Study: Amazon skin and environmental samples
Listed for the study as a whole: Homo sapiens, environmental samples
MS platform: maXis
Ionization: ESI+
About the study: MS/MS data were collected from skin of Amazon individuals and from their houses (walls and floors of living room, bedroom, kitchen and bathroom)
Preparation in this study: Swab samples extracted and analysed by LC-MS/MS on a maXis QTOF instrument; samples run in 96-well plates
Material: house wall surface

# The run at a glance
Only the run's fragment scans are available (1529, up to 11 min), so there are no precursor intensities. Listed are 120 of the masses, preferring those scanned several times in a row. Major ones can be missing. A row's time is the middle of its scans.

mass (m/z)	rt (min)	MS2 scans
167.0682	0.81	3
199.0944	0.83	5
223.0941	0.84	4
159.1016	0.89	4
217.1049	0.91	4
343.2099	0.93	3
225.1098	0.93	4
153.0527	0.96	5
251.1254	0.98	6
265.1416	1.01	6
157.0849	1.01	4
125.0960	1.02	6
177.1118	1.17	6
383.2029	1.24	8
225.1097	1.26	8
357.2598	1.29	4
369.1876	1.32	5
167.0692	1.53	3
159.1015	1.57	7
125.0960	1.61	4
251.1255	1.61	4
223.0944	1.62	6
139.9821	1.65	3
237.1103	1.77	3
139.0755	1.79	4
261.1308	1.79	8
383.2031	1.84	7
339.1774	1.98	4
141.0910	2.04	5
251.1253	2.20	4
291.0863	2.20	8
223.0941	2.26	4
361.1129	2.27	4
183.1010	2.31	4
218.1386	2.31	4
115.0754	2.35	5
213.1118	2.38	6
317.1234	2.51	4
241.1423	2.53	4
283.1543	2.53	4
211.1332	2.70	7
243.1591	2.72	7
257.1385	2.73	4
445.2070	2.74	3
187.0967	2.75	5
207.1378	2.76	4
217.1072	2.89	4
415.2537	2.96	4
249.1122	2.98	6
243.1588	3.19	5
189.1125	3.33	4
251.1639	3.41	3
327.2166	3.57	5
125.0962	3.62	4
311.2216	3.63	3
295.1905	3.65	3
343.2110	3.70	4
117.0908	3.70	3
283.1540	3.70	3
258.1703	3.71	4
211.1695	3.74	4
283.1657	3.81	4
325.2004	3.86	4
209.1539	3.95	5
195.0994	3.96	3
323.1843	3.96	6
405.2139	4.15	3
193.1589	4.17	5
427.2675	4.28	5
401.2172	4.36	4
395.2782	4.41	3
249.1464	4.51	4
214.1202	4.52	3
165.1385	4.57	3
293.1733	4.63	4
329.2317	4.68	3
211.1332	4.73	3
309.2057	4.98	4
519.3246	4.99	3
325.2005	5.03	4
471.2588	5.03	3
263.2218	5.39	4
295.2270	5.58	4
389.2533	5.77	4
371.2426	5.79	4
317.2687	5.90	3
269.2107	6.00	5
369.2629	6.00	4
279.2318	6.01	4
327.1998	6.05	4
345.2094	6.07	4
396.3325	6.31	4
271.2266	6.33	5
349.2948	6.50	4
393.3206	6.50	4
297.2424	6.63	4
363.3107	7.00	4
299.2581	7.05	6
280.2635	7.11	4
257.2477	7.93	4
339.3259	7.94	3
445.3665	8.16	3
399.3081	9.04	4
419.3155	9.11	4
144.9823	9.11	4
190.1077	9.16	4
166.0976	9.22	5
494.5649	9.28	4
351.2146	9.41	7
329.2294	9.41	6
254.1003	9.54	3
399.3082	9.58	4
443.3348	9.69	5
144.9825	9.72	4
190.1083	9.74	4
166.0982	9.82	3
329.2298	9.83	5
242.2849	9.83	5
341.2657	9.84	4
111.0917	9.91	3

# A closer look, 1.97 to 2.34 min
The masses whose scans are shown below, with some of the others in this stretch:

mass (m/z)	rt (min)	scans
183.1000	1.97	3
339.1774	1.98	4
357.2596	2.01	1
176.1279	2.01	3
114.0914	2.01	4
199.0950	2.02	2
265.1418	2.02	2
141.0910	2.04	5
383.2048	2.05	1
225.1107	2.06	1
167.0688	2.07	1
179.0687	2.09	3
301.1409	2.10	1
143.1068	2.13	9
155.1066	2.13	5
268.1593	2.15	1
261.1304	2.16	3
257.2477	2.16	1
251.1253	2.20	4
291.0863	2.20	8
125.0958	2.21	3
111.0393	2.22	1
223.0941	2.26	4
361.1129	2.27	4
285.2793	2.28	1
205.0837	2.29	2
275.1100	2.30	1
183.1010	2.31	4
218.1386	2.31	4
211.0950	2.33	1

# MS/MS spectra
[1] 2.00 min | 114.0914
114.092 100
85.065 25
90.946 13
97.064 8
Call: Ion formula C6H12NO+; adduct and structure open. (p = 0.99).
Peaks:
- 85.065 C5H9O+ loss of CH3N
- 97.064 C6H9O+ loss of NH3
- 114.092 C6H12NO+ (precursor)

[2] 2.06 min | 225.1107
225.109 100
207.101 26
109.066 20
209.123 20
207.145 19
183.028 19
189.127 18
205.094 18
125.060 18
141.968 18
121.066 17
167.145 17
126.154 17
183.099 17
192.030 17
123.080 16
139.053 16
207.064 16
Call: Tentative composition C10H18NaO4+. This scan alone may not settle the call. Some main peaks are unassigned, so the spectrum may be mixed.

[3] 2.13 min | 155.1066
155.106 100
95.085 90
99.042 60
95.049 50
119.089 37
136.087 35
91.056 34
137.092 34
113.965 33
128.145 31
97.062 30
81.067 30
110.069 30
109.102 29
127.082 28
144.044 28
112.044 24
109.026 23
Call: Ion formula C9H15O2+; adduct and structure open.

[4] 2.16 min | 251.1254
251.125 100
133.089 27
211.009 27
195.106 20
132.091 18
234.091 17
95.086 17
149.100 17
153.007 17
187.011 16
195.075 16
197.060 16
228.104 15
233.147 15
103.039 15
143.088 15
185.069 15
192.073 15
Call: Tentative composition C12H20NaO4+. This scan alone may not settle the call. Some main peaks are unassigned, so the spectrum may be mixed.

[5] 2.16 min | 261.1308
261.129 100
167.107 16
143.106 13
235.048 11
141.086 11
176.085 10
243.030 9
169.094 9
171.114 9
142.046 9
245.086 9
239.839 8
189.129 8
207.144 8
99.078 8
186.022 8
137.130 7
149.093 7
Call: Losses from the precursor: C6H10O5 to 99.078. Formula: undetermined. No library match.

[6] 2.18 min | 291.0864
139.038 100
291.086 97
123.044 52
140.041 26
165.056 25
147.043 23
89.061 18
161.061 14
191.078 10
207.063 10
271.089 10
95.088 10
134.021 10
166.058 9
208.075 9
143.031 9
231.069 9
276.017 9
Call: Ion formula C15H15O6+; adduct and structure open. (p = 1.00). Likely class: Flavonoids.
Peaks:
- 123.044 C7H7O2+
- 139.038 C7H7O3+
- 161.061 C10H9O2+
- 291.086 C15H15O6+ (precursor)
Structure candidates for C15H14O6 [M+H]+, most likely first:
- 24% epicatechin, Oc1cc(O)c2c(c1)OC(c1ccc(O)c(O)c1)C(O)C2
- 5% 2-(2,3-dihydroxyphenyl)-3,4-dihydro-2H-chromene-3,5,7-triol, Oc1cc(O)c2c(c1)OC(c1cccc(O)c1O)C(O)C2
- 71% other

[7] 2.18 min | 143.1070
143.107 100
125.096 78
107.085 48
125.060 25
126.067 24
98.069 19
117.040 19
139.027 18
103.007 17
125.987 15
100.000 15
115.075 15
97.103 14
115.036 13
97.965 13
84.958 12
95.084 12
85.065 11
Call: Ion formula C8H15O2+; adduct and structure open.

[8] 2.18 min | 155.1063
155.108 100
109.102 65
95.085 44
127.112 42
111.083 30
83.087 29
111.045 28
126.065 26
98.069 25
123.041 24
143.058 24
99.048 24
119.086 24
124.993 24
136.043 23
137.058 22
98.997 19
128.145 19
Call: Ion formula C9H15O2+; adduct and structure open.

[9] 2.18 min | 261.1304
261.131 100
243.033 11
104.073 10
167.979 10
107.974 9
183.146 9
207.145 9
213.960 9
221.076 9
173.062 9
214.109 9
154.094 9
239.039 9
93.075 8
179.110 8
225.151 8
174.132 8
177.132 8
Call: Tentative composition C10H22NaO6+. Another ion of the same compound would help confirm this.

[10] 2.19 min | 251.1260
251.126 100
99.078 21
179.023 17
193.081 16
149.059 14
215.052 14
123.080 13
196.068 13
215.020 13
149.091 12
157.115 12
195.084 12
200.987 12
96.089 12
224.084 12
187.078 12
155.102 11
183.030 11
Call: Tentative composition C12H20NaO4+. This scan alone may not settle the call. Some main peaks are unassigned, so the spectrum may be mixed.

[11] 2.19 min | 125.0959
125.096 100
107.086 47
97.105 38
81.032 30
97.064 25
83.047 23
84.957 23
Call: Likely formula C8H12O ([M+H]+, ion C8H13O+).

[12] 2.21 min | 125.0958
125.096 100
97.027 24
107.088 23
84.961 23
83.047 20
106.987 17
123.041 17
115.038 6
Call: Tentative composition C8H13O+.

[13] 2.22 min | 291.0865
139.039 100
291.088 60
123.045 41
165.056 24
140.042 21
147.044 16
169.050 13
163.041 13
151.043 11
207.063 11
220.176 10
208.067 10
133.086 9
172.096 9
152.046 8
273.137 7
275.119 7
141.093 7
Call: Ion formula C15H15O6+; adduct and structure open. (p = 1.00).
Peaks:
- 123.045 C7H7O2+
- 139.039 C7H7O3+
- 147.044 C9H7O2+
- 169.050 C8H9O4+
- 291.088 C15H15O6+ (precursor)
Structure candidates for C15H14O6 [M+H]+, most likely first:
- 24% epicatechin, Oc1cc(O)c2c(c1)OC(c1ccc(O)c(O)c1)C(O)C2
- 6% O=C1C=CC(C2Oc3cc(O)cc(O)c3CC2O)CC1=O
- 4% Robinetinidol, Oc1ccc2c(c1)OC(c1cc(O)c(O)c(O)c1)C(O)C2
- 4% 2-(2,3-dihydroxyphenyl)-3,4-dihydro-2H-chromene-3,5,7-triol, Oc1cc(O)c2c(c1)OC(c1cccc(O)c1O)C(O)C2
- 62% other

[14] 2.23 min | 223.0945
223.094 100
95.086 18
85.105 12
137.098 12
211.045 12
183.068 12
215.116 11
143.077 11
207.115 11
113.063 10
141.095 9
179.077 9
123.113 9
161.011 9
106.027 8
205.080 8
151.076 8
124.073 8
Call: Tentative composition C10H16NaO4+. This scan alone may not settle the call.

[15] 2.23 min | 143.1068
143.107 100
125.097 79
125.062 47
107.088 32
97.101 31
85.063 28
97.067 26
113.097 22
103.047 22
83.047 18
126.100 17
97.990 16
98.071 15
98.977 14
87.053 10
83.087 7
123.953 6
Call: Ion formula C8H15O2+; adduct and structure open. This scan alone may not settle the call.

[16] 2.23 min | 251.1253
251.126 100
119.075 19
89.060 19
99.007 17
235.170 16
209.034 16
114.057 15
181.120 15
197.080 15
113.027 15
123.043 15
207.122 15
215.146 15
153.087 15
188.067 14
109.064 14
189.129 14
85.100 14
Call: Tentative composition C12H20NaO4+. This scan alone may not settle the call. Some main peaks are unassigned, so the spectrum may be mixed.

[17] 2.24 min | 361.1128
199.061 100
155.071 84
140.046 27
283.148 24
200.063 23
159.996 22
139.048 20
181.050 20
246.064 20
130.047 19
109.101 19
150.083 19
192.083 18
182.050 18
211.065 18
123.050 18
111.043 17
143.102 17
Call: Tentative composition C15H21O10+. This scan alone may not settle the call.

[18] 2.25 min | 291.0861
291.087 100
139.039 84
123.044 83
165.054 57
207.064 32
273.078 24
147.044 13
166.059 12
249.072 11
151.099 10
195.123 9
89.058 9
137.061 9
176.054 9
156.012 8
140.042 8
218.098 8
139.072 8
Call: Ion formula C15H15O6+; adduct and structure open. (p = 1.00). Likely class: Flavonoids.
Peaks:
- 123.044 C7H7O2+
- 137.061 C8H9O2+
- 139.039 C7H7O3+
- 147.044 C9H7O2+
- 165.054 C9H9O3+
- 207.064 C11H11O4+ loss of C4H4O2
- 291.087 C15H15O6+ (precursor)
Structure candidates for C15H14O6 [M+H]+, most likely first:
- 24% epicatechin, Oc1cc(O)c2c(c1)OC(c1ccc(O)c(O)c1)C(O)C2
- 6% 3`,4,4`,5,7-Pentahydroxyflavan, Oc1cc(O)c2c(c1)OC(c1ccc(O)c(O)c1)CC2O
- 5% 2-(2,3-dihydroxyphenyl)-3,4-dihydro-2H-chromene-3,5,7-triol, Oc1cc(O)c2c(c1)OC(c1cccc(O)c1O)C(O)C2
- 65% other

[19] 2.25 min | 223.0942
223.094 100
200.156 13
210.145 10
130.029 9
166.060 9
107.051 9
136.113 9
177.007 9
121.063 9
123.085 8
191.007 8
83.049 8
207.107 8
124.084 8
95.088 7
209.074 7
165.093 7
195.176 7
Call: Tentative composition C10H16NaO4+.

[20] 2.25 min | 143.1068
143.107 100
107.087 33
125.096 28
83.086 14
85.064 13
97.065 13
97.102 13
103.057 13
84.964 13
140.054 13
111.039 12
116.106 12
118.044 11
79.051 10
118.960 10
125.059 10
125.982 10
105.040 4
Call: Ion formula C8H15O2+; adduct and structure open.

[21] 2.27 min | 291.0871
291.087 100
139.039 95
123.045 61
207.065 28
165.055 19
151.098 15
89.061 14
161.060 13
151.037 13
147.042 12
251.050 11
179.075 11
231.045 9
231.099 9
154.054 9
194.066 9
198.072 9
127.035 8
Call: [M+H]+ of C15H14O6; a weak lead is epicatechin, Oc1cc(O)c2c(c1)OC(c1ccc(O)c(O)c1)C(O)C2 or something close to it. (p = 0.52). Likely class: Flavonoids.
Peaks:
- 123.045 C7H7O2+
- 139.039 C7H7O3+
- 161.060 C10H9O2+
- 165.055 C9H9O3+
- 207.065 C11H11O4+ loss of C4H4O2
- 291.087 C15H15O6+ (precursor)
Structure candidates for C15H14O6 [M+H]+, most likely first:
- 32% epicatechin, Oc1cc(O)c2c(c1)OC(c1ccc(O)c(O)c1)C(O)C2
- 7% 2-(2,3-dihydroxyphenyl)-3,4-dihydro-2H-chromene-3,5,7-triol, Oc1cc(O)c2c(c1)OC(c1cccc(O)c1O)C(O)C2
- 61% other

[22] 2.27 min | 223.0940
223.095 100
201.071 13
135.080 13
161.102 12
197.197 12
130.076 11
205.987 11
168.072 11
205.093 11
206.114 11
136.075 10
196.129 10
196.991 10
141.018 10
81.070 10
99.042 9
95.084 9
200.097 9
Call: Tentative composition C10H16NaO4+. This scan alone may not settle the call.

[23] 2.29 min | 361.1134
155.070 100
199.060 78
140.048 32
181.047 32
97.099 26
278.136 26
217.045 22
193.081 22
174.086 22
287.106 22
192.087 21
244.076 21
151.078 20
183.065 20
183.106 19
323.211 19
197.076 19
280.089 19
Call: Ion formula C15H21O10+; adduct and structure open. This scan alone may not settle the call. Some main peaks are unassigned, so the spectrum may be mixed.

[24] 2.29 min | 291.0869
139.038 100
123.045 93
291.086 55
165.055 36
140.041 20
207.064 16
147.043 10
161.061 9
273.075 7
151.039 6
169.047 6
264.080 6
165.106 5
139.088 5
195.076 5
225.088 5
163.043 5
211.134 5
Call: Formula C15H14O6, ion [M+H]+. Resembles epicatechin (Oc1cc(O)c2c(c1)OC(c1ccc(O)c(O)c1)C(O)C2) but not peak for peak; possibly an isomer. Could also be 3`,4,4`,5,7-Pentahydroxyflavan (Oc1cc(O)c2c(c1)OC(c1ccc(O)c(O)c1)CC2O). Compound class: Phenylpropanoids and polyketides / Flavonoids.
Peaks:
- 123.045 C7H7O2+
- 139.038 C7H7O3+
- 147.043 C9H7O2+
- 151.039 C8H7O3+
- 161.061 C10H9O2+
- 165.055 C9H9O3+
- 207.064 C11H11O4+ loss of C4H4O2
- 273.075 C15H13O5+ loss of H2O
- 291.086 C15H15O6+ (precursor)

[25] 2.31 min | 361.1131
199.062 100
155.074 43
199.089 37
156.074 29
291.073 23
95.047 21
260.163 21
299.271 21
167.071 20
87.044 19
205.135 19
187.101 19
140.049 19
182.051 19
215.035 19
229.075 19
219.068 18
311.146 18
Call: Tentative composition C15H21O10+. This scan alone may not settle the call. Some main peaks are unassigned, so the spectrum may be mixed.

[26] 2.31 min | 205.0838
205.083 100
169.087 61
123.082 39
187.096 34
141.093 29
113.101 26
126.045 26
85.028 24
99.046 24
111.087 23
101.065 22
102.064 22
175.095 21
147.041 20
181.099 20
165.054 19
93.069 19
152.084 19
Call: Tentative composition C10H14NaO3+. Some main peaks are unassigned, so the spectrum may be mixed.

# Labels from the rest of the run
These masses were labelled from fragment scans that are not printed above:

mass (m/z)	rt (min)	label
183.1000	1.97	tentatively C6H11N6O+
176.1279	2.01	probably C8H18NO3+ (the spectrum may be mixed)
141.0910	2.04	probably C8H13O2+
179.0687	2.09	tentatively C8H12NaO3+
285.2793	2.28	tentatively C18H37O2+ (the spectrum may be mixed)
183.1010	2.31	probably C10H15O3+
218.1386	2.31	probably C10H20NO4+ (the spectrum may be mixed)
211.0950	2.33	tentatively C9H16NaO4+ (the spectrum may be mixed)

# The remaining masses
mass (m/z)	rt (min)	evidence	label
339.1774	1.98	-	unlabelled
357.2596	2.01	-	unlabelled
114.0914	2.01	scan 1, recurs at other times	C6H12NO+ (perhaps background, or a peak's tail)
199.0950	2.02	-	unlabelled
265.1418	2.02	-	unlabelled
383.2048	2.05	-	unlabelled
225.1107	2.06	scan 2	tentatively C10H18NaO4+ (the spectrum may be mixed)
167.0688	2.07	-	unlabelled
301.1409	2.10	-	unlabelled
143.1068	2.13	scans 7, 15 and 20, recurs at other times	probably C8H15O2+ (perhaps background, or a peak's tail)
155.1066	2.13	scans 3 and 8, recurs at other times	probably C9H15O2+ (perhaps background, or a peak's tail)
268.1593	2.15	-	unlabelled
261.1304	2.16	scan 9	tentatively C10H22NaO6+
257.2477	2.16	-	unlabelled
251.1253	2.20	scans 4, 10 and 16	tentatively C12H20NaO4+ (the spectrum may be mixed)
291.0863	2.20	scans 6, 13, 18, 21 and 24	tentatively epicatechin or an isomer, C15H14O6 [M+H]+
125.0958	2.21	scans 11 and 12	probably C8H12O [M+H]+
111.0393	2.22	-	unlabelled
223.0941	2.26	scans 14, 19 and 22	tentatively C10H16NaO4+
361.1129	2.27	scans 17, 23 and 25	tentatively C15H21O10+
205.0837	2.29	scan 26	tentatively C10H14NaO3+ (the spectrum may be mixed)
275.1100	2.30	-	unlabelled